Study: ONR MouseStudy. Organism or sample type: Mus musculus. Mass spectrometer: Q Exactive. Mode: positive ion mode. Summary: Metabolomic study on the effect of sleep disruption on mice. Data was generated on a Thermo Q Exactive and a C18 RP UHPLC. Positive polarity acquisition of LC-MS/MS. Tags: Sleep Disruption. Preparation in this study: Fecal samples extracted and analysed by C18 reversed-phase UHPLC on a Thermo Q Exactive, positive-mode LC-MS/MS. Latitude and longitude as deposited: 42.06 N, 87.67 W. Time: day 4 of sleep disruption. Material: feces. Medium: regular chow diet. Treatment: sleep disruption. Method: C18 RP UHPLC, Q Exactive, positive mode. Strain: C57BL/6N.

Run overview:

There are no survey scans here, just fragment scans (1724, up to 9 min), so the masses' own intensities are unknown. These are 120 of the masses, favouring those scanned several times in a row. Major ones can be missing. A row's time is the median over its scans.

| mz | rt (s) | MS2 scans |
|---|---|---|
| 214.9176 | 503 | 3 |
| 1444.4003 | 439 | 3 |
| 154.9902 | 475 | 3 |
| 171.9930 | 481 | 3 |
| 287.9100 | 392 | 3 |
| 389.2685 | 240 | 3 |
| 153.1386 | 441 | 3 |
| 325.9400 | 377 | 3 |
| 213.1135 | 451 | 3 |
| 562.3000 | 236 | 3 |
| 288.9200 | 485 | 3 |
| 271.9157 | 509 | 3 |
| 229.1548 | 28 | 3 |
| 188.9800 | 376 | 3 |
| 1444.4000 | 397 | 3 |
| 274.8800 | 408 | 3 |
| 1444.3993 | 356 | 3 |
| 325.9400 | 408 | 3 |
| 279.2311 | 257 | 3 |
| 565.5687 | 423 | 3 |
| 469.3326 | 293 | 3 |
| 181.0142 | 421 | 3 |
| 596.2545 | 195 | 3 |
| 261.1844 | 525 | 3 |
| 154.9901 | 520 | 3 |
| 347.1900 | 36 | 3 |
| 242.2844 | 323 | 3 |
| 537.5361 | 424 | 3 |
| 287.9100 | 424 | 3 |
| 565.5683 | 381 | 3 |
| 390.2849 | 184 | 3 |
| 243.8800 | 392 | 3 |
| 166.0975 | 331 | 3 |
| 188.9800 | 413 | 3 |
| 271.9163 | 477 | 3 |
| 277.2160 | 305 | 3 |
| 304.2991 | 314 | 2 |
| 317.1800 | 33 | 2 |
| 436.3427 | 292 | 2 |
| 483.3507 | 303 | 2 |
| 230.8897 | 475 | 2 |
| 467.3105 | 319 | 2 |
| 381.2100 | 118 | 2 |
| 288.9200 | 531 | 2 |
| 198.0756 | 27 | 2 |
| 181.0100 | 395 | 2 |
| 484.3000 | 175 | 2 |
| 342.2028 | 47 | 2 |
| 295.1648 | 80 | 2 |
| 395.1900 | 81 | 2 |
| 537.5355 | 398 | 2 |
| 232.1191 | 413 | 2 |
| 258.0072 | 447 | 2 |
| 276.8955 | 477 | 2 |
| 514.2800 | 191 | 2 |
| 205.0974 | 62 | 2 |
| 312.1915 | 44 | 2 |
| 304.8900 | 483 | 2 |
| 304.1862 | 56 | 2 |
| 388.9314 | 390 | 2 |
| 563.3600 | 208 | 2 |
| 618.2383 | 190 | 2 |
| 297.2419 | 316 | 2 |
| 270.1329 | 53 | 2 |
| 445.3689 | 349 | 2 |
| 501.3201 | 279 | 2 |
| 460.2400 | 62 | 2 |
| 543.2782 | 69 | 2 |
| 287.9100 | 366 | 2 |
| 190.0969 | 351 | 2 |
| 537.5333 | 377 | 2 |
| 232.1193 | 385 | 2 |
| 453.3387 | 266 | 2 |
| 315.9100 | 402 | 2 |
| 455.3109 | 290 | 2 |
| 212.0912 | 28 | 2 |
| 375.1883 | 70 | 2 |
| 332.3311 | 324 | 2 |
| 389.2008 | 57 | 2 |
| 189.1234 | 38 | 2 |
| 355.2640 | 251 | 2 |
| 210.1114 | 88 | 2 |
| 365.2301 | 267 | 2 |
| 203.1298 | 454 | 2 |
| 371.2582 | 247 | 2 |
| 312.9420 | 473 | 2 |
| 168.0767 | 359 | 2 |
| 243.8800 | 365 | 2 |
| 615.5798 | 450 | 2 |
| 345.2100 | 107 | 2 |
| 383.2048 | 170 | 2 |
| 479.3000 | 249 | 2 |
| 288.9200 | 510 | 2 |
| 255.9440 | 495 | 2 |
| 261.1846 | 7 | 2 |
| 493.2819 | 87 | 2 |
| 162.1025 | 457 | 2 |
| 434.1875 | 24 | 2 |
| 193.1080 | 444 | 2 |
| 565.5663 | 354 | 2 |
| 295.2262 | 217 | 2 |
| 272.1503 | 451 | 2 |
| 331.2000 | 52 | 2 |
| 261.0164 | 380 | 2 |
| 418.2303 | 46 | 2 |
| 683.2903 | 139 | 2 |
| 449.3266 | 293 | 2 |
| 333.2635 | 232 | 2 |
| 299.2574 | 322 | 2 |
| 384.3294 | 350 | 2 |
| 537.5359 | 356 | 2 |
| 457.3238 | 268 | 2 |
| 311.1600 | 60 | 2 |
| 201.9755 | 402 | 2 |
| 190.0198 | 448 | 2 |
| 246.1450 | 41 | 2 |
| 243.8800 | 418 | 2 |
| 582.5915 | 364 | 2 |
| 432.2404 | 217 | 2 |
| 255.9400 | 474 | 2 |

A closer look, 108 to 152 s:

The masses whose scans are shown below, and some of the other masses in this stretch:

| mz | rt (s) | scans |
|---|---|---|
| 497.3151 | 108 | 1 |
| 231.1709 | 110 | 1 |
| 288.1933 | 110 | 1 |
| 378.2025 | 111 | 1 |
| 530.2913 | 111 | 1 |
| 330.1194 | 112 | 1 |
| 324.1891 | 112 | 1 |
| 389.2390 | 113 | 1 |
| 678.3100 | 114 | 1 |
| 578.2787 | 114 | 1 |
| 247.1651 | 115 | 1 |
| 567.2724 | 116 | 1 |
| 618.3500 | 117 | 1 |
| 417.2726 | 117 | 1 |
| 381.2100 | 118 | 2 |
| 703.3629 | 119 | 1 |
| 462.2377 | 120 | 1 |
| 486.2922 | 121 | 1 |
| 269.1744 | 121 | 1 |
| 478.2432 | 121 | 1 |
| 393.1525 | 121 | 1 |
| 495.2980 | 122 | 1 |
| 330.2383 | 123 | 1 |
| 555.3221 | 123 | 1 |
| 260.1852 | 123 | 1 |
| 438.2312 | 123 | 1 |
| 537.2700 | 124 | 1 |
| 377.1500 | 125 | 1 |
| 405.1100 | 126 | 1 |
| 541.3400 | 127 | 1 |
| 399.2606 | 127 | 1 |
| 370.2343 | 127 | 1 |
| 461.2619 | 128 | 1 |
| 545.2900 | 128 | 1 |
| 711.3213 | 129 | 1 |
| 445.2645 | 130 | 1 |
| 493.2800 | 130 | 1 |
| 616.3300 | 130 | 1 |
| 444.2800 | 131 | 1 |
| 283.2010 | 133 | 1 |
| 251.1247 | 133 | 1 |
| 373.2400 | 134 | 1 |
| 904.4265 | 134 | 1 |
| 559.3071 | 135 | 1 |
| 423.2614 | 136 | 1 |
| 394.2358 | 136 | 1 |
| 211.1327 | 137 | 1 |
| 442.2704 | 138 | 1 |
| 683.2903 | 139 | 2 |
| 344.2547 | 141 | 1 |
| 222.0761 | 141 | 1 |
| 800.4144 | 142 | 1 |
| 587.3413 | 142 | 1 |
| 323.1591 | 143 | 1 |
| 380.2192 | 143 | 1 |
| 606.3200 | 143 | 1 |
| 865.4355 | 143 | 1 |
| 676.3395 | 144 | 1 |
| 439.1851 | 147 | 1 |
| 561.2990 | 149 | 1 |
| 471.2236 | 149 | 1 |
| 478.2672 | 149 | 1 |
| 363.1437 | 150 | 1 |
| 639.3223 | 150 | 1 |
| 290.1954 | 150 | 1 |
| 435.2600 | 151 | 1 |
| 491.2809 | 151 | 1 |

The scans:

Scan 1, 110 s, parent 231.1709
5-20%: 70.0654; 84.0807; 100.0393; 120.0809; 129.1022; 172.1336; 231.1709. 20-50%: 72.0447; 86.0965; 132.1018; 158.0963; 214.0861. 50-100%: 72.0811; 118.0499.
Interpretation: Low-mass fragments fit 158.0963 C11H12N+, 118.0499 C4H8NO3+, 100.0393 C4H6NO2+, 86.0965 C5H12N+, 84.0807 C5H10N+, 72.0811 C4H10N+, 72.0447 C3H6NO+, 70.0654 C4H8N+. Commonly read as 86.0965 (leucine or isoleucine immonium), though other structures fit. Candidate ion formulas, none certain: C11H23N2O3+ 0.18. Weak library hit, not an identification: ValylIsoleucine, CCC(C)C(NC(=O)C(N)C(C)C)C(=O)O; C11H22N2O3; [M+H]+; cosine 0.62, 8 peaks.

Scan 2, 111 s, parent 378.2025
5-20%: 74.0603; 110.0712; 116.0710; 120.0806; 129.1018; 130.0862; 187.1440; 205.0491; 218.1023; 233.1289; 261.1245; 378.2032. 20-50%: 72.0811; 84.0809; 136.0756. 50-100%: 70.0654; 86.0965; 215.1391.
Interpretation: [M+H]+ of C19H27N3O5; a weak lead is Tyr-Pro-Val, CC(C)C(NC(=O)C1CCCN1C(=O)C(N)Cc1ccc(O)cc1)C(=O)O or something close to it. Confidence 0.63.
Assigned peaks: 378.2032 = C19H28N3O5+ precursor; 261.1245 = C14H17N2O3+ (loss of C5H11NO2); 233.1289 = C13H17N2O2+ (loss of C6H11NO3); 218.1023 = C9H16NO5+ (loss of C10H12N2); 215.1391 = C10H19N2O3+ (loss of C9H9NO2); 205.0491 = C11H9O4+ (loss of C8H19N3O); 187.1440 = C9H19N2O2+ (loss of C10H9NO3); 136.0756 = C8H10NO+; 130.0862 = C6H12NO2+; 129.1018 = C6H13N2O+; 120.0806 = C8H10N+; 116.0710 = C5H10NO2+; 110.0712 = C5H8N3+; 86.0965 = C5H12N+; 84.0809 = C5H10N+; 74.0603 = C3H8NO+; 72.0811 = C4H10N+; 70.0654 = C4H8N+

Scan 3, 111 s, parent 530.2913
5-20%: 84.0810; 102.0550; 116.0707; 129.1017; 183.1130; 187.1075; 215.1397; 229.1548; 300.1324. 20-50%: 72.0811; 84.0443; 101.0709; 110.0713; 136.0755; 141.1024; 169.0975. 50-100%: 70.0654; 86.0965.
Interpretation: Low-mass fragments fit 116.0707 C5H10NO2+, 102.0550 C4H8NO2+, 101.0709 C4H9N2O+, 86.0965 C5H12N+, 84.0810 C5H10N+, 84.0443 C4H6NO+, 72.0811 C4H10N+, 70.0654 C4H8N+. Commonly read as 86.0965 (leucine or isoleucine immonium), 84.0443 (glutamate or glutamine fragment), 70.0654 (proline immonium), though other structures fit.

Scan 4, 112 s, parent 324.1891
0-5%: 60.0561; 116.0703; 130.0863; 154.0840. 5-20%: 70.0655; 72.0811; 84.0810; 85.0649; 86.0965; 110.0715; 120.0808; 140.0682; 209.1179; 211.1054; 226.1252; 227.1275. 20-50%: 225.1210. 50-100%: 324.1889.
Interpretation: Best ion formula, uncertain: C14H27N3NaO4+. Confidence 0.50.
Assigned peaks: 324.1889 = C14H27N3NaO4+ precursor; 225.1210 = C9H18N2NaO3+ (loss of C5H9NO); 211.1054 = C8H16N2NaO3+ (loss of C6H11NO); 209.1179 = C12H17O3+; 154.0840 = C6H13NNaO2+ (loss of C8H14N2O2); 140.0682 = C5H11NNaO2+ (loss of C9H16N2O2); 130.0863 = C6H12NO2+ (loss of C8H15N2NaO2); 120.0808 = C8H10N+; 116.0703 = C5H10NO2+; 110.0715 = C5H8N3+; 86.0965 = C5H12N+; 85.0649 = C5H9O+; 84.0810 = C5H10N+; 72.0811 = C4H10N+; 70.0655 = C4H8N+

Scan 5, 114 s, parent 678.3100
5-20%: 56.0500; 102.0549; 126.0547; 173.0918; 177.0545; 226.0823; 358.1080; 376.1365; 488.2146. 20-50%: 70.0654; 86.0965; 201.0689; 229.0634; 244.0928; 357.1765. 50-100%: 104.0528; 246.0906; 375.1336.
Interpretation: Best ion formula, uncertain: C28H45N7NaO11+. This ion alone may not settle the call. Confidence 0.65.
Assigned peaks: 375.1336 = C10H23N4O11+; 177.0545 = C10H9O3+; 173.0918 = C7H13N2O3+; 126.0547 = C6H8NO2+; 102.0549 = C4H8NO2+; 86.0965 = C5H12N+; 70.0654 = C4H8N+; 56.0500 = C3H6N+

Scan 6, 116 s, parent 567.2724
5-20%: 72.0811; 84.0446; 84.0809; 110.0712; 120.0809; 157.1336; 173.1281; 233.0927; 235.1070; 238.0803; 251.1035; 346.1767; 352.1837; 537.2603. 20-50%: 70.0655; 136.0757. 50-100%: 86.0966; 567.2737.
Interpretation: Mass differences fit CH2O to 537.2603. Low-mass fragments fit 120.0809 C8H10N+, 86.0966 C5H12N+, 84.0809 C5H10N+, 84.0446 C4H6NO+, 72.0811 C4H10N+, 70.0655 C4H8N+. Commonly read as 120.0809 (phenylalanine immonium), 86.0966 (leucine or isoleucine immonium), 70.0655 (proline immonium), though other structures fit.

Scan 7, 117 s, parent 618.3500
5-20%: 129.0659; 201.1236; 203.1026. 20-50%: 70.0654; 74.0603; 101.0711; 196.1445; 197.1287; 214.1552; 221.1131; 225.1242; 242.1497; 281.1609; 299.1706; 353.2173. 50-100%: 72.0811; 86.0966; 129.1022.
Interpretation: Low-mass fragments fit 101.0711 C4H9N2O+, 86.0966 C5H12N+, 74.0603 C3H8NO+, 72.0811 C4H10N+, 70.0654 C4H8N+. Commonly read as 86.0966 (leucine or isoleucine immonium), 70.0654 (proline immonium), though other structures fit. Candidate ion formulas, none certain: C31H48N5O8+ 0.10.

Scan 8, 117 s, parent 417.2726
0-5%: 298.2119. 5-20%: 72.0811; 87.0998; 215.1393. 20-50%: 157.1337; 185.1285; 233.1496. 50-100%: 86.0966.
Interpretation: Low-mass fragments fit 86.0966 C5H12N+, 72.0811 C4H10N+. Commonly read as 86.0966 (leucine or isoleucine immonium), though other structures fit. Candidate ion formulas, none certain: C24H37N2O4+ 0.40.

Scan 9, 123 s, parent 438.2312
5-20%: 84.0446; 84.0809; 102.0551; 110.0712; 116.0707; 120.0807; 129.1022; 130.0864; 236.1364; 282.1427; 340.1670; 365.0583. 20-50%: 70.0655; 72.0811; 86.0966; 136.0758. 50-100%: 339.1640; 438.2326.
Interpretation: Best ion formula, uncertain: C18H33N5NaO6+. Confidence 0.54.
Assigned peaks: 438.2326 = C18H33N5NaO6+ precursor; 136.0758 = C8H10NO+; 130.0864 = C6H12NO2+; 129.1022 = C6H13N2O+; 120.0807 = C8H10N+; 116.0707 = C5H10NO2+; 110.0712 = C5H8N3+; 102.0551 = C4H8NO2+; 86.0966 = C5H12N+; 84.0809 = C5H10N+; 84.0446 = C4H6NO+; 72.0811 = C4H10N+; 70.0655 = C4H8N+

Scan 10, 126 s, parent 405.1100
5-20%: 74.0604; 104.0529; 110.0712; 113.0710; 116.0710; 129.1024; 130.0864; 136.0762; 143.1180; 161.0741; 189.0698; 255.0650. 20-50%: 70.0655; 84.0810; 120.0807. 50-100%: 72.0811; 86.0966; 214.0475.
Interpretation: Low-mass fragments fit 120.0807 C8H10N+, 116.0710 C5H10NO2+, 113.0710 C5H9N2O+, 86.0966 C5H12N+, 84.0810 C5H10N+, 74.0604 C3H8NO+, 72.0811 C4H10N+, 70.0655 C4H8N+. Commonly read as 120.0807 (phenylalanine immonium), 86.0966 (leucine or isoleucine immonium), 84.0810 (lysine or pipecolate immonium), though other structures fit. Candidate ion formulas, none certain: C19H21N2O6S+ 0.10.

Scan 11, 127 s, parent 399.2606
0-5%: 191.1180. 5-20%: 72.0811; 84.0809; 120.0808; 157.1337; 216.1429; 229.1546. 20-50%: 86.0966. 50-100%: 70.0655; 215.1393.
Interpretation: [M+H]+ of C19H34N4O5; a weak lead is CCC(C)C(NC(=O)C1CCCN1C(=O)C(NC(=O)C(C)N)C(C)C)C(=O)O or something close to it. Confidence 0.52.
Possible structures for C19H34N4O5 [M+H]+ (probability): CCC(C)C(NC(=O)C1CCCN1C(=O)C(NC(=O)C(C)N)C(C)C)C(=O)O (0.12); CCC(C)C(NC(=O)C1CCCN1C(=O)C(C)NC(=O)C(N)C(C)C)C(=O)O (in silico) (0.04); not listed (0.84)
Assigned peaks: 229.1546 = C11H21N2O3+ (loss of C8H14N2O2); 215.1393 = C10H19N2O3+ (loss of C9H16N2O2); 191.1180 = C11H15N2O+; 157.1337 = C8H17N2O+; 120.0808 = C8H10N+; 86.0966 = C5H12N+; 84.0809 = C5H10N+; 72.0811 = C4H10N+; 70.0655 = C4H8N+

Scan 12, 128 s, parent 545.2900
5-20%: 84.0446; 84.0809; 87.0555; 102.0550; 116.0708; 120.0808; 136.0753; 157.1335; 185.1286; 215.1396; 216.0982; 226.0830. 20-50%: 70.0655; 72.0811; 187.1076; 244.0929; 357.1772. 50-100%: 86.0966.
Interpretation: Low-mass fragments fit 120.0808 C8H10N+, 116.0708 C5H10NO2+, 102.0550 C4H8NO2+, 87.0555 C3H7N2O+, 86.0966 C5H12N+, 84.0809 C5H10N+, 84.0446 C4H6NO+, 72.0811 C4H10N+, 70.0655 C4H8N+. Commonly read as 86.0966 (leucine or isoleucine immonium), 70.0655 (proline immonium), though other structures fit.

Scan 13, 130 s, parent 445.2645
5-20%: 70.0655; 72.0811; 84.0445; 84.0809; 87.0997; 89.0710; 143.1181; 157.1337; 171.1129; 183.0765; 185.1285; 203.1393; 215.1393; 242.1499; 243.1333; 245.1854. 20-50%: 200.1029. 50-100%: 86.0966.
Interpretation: Ion C20H37N4O7+, likely [M+H]+ of C20H36N4O7; structure open. This scan alone may not settle the call. Confidence 0.80.
Assigned peaks: 245.1854 = C12H25N2O3+; 243.1333 = C11H19N2O4+; 242.1499 = C11H20N3O3+; 215.1393 = C10H19N2O3+; 203.1393 = C9H19N2O3+; 200.1029 = C8H14N3O3+; 185.1285 = C9H17N2O2+; 183.0765 = C8H11N2O3+; 171.1129 = C8H15N2O2+; 157.1337 = C8H17N2O+; 143.1181 = C7H15N2O+; 89.0710 = C3H9N2O+; 86.0966 = C5H12N+; 84.0809 = C5H10N+; 84.0445 = C4H6NO+; 72.0811 = C4H10N+; 70.0655 = C4H8N+

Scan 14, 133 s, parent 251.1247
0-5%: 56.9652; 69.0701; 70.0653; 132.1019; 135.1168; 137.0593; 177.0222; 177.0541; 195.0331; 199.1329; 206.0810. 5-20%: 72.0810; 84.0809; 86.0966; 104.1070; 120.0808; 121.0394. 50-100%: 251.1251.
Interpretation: Low-mass fragments fit 135.1168 C10H15+, 104.1070 C5H14NO+, 86.0966 C5H12N+, 84.0809 C5H10N+, 72.0810 C4H10N+, 70.0653 C4H8N+, 69.0701 C5H9+. Commonly read as 104.1070 (choline), 86.0966 (leucine or isoleucine immonium), 84.0809 (lysine or pipecolate immonium), though other structures fit.

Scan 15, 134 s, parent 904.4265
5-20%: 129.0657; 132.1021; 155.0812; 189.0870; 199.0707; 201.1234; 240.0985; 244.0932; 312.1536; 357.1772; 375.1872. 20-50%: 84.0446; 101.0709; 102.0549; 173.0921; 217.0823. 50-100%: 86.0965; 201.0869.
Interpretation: Low-mass fragments fit 102.0549 C4H8NO2+, 101.0709 C4H9N2O+, 86.0965 C5H12N+, 84.0446 C4H6NO+. Commonly read as 86.0965 (leucine or isoleucine immonium), 84.0446 (glutamate or glutamine fragment), though other structures fit.

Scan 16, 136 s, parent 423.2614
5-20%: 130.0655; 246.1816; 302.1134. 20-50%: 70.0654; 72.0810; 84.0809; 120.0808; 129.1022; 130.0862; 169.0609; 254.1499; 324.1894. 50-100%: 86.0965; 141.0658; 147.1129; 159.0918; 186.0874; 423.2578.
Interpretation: Low-mass fragments fit 130.0655 C9H8N+, 120.0808 C8H10N+, 86.0965 C5H12N+, 84.0809 C5H10N+, 72.0810 C4H10N+, 70.0654 C4H8N+. Commonly read as 120.0808 (phenylalanine immonium), 86.0965 (leucine or isoleucine immonium), 84.0809 (lysine or pipecolate immonium), though other structures fit.

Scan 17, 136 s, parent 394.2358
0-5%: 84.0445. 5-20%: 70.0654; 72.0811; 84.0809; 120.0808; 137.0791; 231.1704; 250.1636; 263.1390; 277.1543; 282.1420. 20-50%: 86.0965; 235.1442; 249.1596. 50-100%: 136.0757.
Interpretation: Ion C20H32N3O5+, likely [M+H]+ of C20H31N3O5; structure open. Confidence 0.99.
Possible structures for C20H31N3O5 [M+H]+ (probability): Tyr-Val-Leu, CC(C)CC(NC(=O)C(NC(=O)C(N)Cc1ccc(O)cc1)C(C)C)C(=O)O (0.07); Val-Tyr-Ile, CCC(C)C(NC(=O)C(Cc1ccc(O)cc1)NC(=O)C(N)C(C)C)C(=O)O (0.03); not listed (0.90)
Assigned peaks: 277.1543 = C15H21N2O3+ (loss of C5H11NO2); 263.1390 = C14H19N2O3+ (loss of C6H13NO2); 249.1596 = C14H21N2O2+ (loss of C6H11NO3); 235.1442 = C13H19N2O2+ (loss of C7H13NO3); 231.1704 = C11H23N2O3+ (loss of C9H9NO2); 136.0757 = C8H10NO+; 120.0808 = C8H10N+; 86.0965 = C5H12N+; 84.0809 = C5H10N+; 84.0445 = C4H6NO+; 72.0811 = C4H10N+; 70.0654 = C4H8N+

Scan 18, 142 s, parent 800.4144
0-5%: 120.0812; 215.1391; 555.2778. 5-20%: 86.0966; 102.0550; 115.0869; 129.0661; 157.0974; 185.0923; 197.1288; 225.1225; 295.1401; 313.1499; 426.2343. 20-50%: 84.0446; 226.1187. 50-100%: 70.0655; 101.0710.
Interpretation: Ion C34H58N9O13+, likely [M+H]+ of C34H57N9O13; structure open. Confidence 0.78.
Assigned peaks: 226.1187 = C10H16N3O3+; 215.1391 = C10H19N2O3+; 197.1288 = C10H17N2O2+; 185.0923 = C8H13N2O3+; 157.0974 = C7H13N2O2+; 129.0661 = C5H9N2O2+; 120.0812 = C8H10N+; 115.0869 = C5H11N2O+; 102.0550 = C4H8NO2+; 101.0710 = C4H9N2O+; 86.0966 = C5H12N+; 84.0446 = C4H6NO+; 70.0655 = C4H8N+

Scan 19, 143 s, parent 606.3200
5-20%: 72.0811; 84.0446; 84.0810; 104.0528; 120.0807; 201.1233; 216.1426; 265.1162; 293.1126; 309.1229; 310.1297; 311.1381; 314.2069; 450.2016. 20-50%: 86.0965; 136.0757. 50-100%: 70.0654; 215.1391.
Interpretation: Low-mass fragments fit 120.0807 C8H10N+, 86.0965 C5H12N+, 84.0810 C5H10N+, 84.0446 C4H6NO+, 72.0811 C4H10N+, 70.0654 C4H8N+. Commonly read as 86.0965 (leucine or isoleucine immonium), 70.0654 (proline immonium), though other structures fit.

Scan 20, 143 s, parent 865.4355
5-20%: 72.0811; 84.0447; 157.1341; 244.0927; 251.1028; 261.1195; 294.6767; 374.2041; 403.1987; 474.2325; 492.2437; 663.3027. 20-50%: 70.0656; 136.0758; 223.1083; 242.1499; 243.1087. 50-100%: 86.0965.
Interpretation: Low-mass fragments fit 86.0965 C5H12N+, 84.0447 C4H6NO+, 72.0811 C4H10N+, 70.0656 C4H8N+. Commonly read as 86.0965 (leucine or isoleucine immonium), 70.0656 (proline immonium), though other structures fit.

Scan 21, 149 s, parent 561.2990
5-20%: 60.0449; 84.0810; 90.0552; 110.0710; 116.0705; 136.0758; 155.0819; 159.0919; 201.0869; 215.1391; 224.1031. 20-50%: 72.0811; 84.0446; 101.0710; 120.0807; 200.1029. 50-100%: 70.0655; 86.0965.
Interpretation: Best ion formula, uncertain: C27H41N6O7+. This scan alone may not settle the call. Confidence 0.73.
Assigned peaks: 224.1031 = C10H14N3O3+; 215.1391 = C10H19N2O3+; 200.1029 = C8H14N3O3+; 159.0919 = C10H11N2+; 155.0819 = C7H11N2O2+; 136.0758 = C8H10NO+; 120.0807 = C8H10N+; 116.0705 = C5H10NO2+; 110.0710 = C5H8N3+; 101.0710 = C4H9N2O+; 90.0552 = C3H8NO2+; 86.0965 = C5H12N+; 84.0810 = C5H10N+; 84.0446 = C4H6NO+; 72.0811 = C4H10N+; 70.0655 = C4H8N+; 60.0449 = C2H6NO+

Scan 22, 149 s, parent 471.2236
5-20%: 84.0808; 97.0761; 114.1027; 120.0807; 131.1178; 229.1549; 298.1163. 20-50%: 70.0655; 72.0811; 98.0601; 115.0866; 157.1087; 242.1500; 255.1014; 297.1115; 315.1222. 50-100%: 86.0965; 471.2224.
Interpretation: Low-mass fragments fit 120.0807 C8H10N+, 115.0866 C5H11N2O+, 97.0761 C5H9N2+, 86.0965 C5H12N+, 84.0808 C5H10N+, 72.0811 C4H10N+, 70.0655 C4H8N+. Commonly read as 86.0965 (leucine or isoleucine immonium), 70.0655 (proline immonium), though other structures fit.

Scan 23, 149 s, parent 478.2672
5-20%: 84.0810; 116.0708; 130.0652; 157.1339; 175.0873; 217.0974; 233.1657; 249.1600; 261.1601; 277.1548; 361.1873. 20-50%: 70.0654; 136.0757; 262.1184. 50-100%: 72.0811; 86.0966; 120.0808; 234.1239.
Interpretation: Low-mass fragments fit 130.0652 C9H8N+, 120.0808 C8H10N+, 116.0708 C5H10NO2+, 86.0966 C5H12N+, 84.0810 C5H10N+, 72.0811 C4H10N+, 70.0654 C4H8N+. Commonly read as 130.0652 (indole methylene), 120.0808 (phenylalanine immonium), 86.0966 (leucine or isoleucine immonium), though other structures fit.

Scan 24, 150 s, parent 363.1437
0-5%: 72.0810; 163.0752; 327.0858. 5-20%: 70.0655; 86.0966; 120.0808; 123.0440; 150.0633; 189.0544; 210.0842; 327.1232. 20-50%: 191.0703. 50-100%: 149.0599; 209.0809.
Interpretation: Mass differences fit 2 H2O to 327.1232. Low-mass fragments fit 120.0808 C8H10N+, 86.0966 C5H12N+, 70.0655 C4H8N+.

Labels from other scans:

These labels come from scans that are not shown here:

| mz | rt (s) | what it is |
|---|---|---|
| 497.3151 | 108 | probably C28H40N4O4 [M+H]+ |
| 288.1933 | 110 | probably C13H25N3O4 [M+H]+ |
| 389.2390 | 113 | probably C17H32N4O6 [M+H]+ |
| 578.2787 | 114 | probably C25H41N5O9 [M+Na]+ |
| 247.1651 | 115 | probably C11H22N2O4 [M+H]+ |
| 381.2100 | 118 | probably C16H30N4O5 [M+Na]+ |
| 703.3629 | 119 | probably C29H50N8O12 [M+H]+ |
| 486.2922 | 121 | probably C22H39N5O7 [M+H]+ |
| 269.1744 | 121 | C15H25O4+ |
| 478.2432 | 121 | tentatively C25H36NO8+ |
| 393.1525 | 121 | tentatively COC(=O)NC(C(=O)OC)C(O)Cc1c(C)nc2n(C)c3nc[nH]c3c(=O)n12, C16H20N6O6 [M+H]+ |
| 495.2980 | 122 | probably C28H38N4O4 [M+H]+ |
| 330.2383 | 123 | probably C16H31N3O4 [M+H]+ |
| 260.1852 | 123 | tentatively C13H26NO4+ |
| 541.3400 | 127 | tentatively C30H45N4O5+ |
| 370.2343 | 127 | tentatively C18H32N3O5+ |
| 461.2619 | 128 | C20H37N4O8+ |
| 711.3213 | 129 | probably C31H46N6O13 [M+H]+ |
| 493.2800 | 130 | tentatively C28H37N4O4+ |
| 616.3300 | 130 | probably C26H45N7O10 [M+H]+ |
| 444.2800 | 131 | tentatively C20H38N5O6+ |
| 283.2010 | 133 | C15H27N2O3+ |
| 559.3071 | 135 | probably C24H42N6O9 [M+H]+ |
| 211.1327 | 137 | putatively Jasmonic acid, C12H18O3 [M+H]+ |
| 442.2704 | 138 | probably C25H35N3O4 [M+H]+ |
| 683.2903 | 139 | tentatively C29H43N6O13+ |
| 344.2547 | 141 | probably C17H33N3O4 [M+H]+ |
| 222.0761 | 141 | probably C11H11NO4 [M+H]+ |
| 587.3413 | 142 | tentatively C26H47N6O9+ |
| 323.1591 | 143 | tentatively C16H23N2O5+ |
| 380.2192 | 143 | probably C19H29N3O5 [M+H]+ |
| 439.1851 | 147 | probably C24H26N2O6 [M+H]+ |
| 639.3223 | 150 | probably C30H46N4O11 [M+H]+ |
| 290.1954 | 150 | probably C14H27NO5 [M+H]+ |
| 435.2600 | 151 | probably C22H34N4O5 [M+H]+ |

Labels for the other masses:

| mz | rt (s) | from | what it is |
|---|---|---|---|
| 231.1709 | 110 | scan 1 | unknown |
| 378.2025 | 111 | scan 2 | tentatively Tyr-Pro-Val or an isomer, C19H27N3O5 [M+H]+ |
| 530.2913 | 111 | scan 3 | unknown |
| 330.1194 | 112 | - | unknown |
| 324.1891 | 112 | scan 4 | tentatively C14H27N3NaO4+ |
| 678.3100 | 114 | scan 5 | tentatively C28H45N7NaO11+ |
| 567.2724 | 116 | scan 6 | unknown |
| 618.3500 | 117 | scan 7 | unknown |
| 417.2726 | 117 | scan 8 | unknown |
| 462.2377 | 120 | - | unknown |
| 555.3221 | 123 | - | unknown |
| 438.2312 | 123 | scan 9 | tentatively C18H33N5NaO6+ |
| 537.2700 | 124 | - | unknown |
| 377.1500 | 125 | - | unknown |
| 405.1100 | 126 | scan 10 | unknown |
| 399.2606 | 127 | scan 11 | tentatively CCC(C)C(NC(=O)C1CCCN1C(=O)C(NC(=O)C(C)N)C(C)C)C(=O)O or an isomer, C19H34N4O5 [M+H]+ |
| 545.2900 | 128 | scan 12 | unknown |
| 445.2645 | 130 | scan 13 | probably C20H36N4O7 [M+H]+ |
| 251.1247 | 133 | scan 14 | unknown |
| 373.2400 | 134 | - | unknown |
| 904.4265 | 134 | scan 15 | unknown |
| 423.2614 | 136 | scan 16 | unknown |
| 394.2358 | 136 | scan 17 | probably C20H31N3O5 [M+H]+ |
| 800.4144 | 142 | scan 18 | probably C34H57N9O13 [M+H]+ |
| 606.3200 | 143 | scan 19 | unknown |
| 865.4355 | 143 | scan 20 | unknown |
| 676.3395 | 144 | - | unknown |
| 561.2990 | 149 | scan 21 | tentatively C27H41N6O7+ |
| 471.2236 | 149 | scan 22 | unknown |
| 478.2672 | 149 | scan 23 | unknown |
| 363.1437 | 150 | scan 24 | unknown |
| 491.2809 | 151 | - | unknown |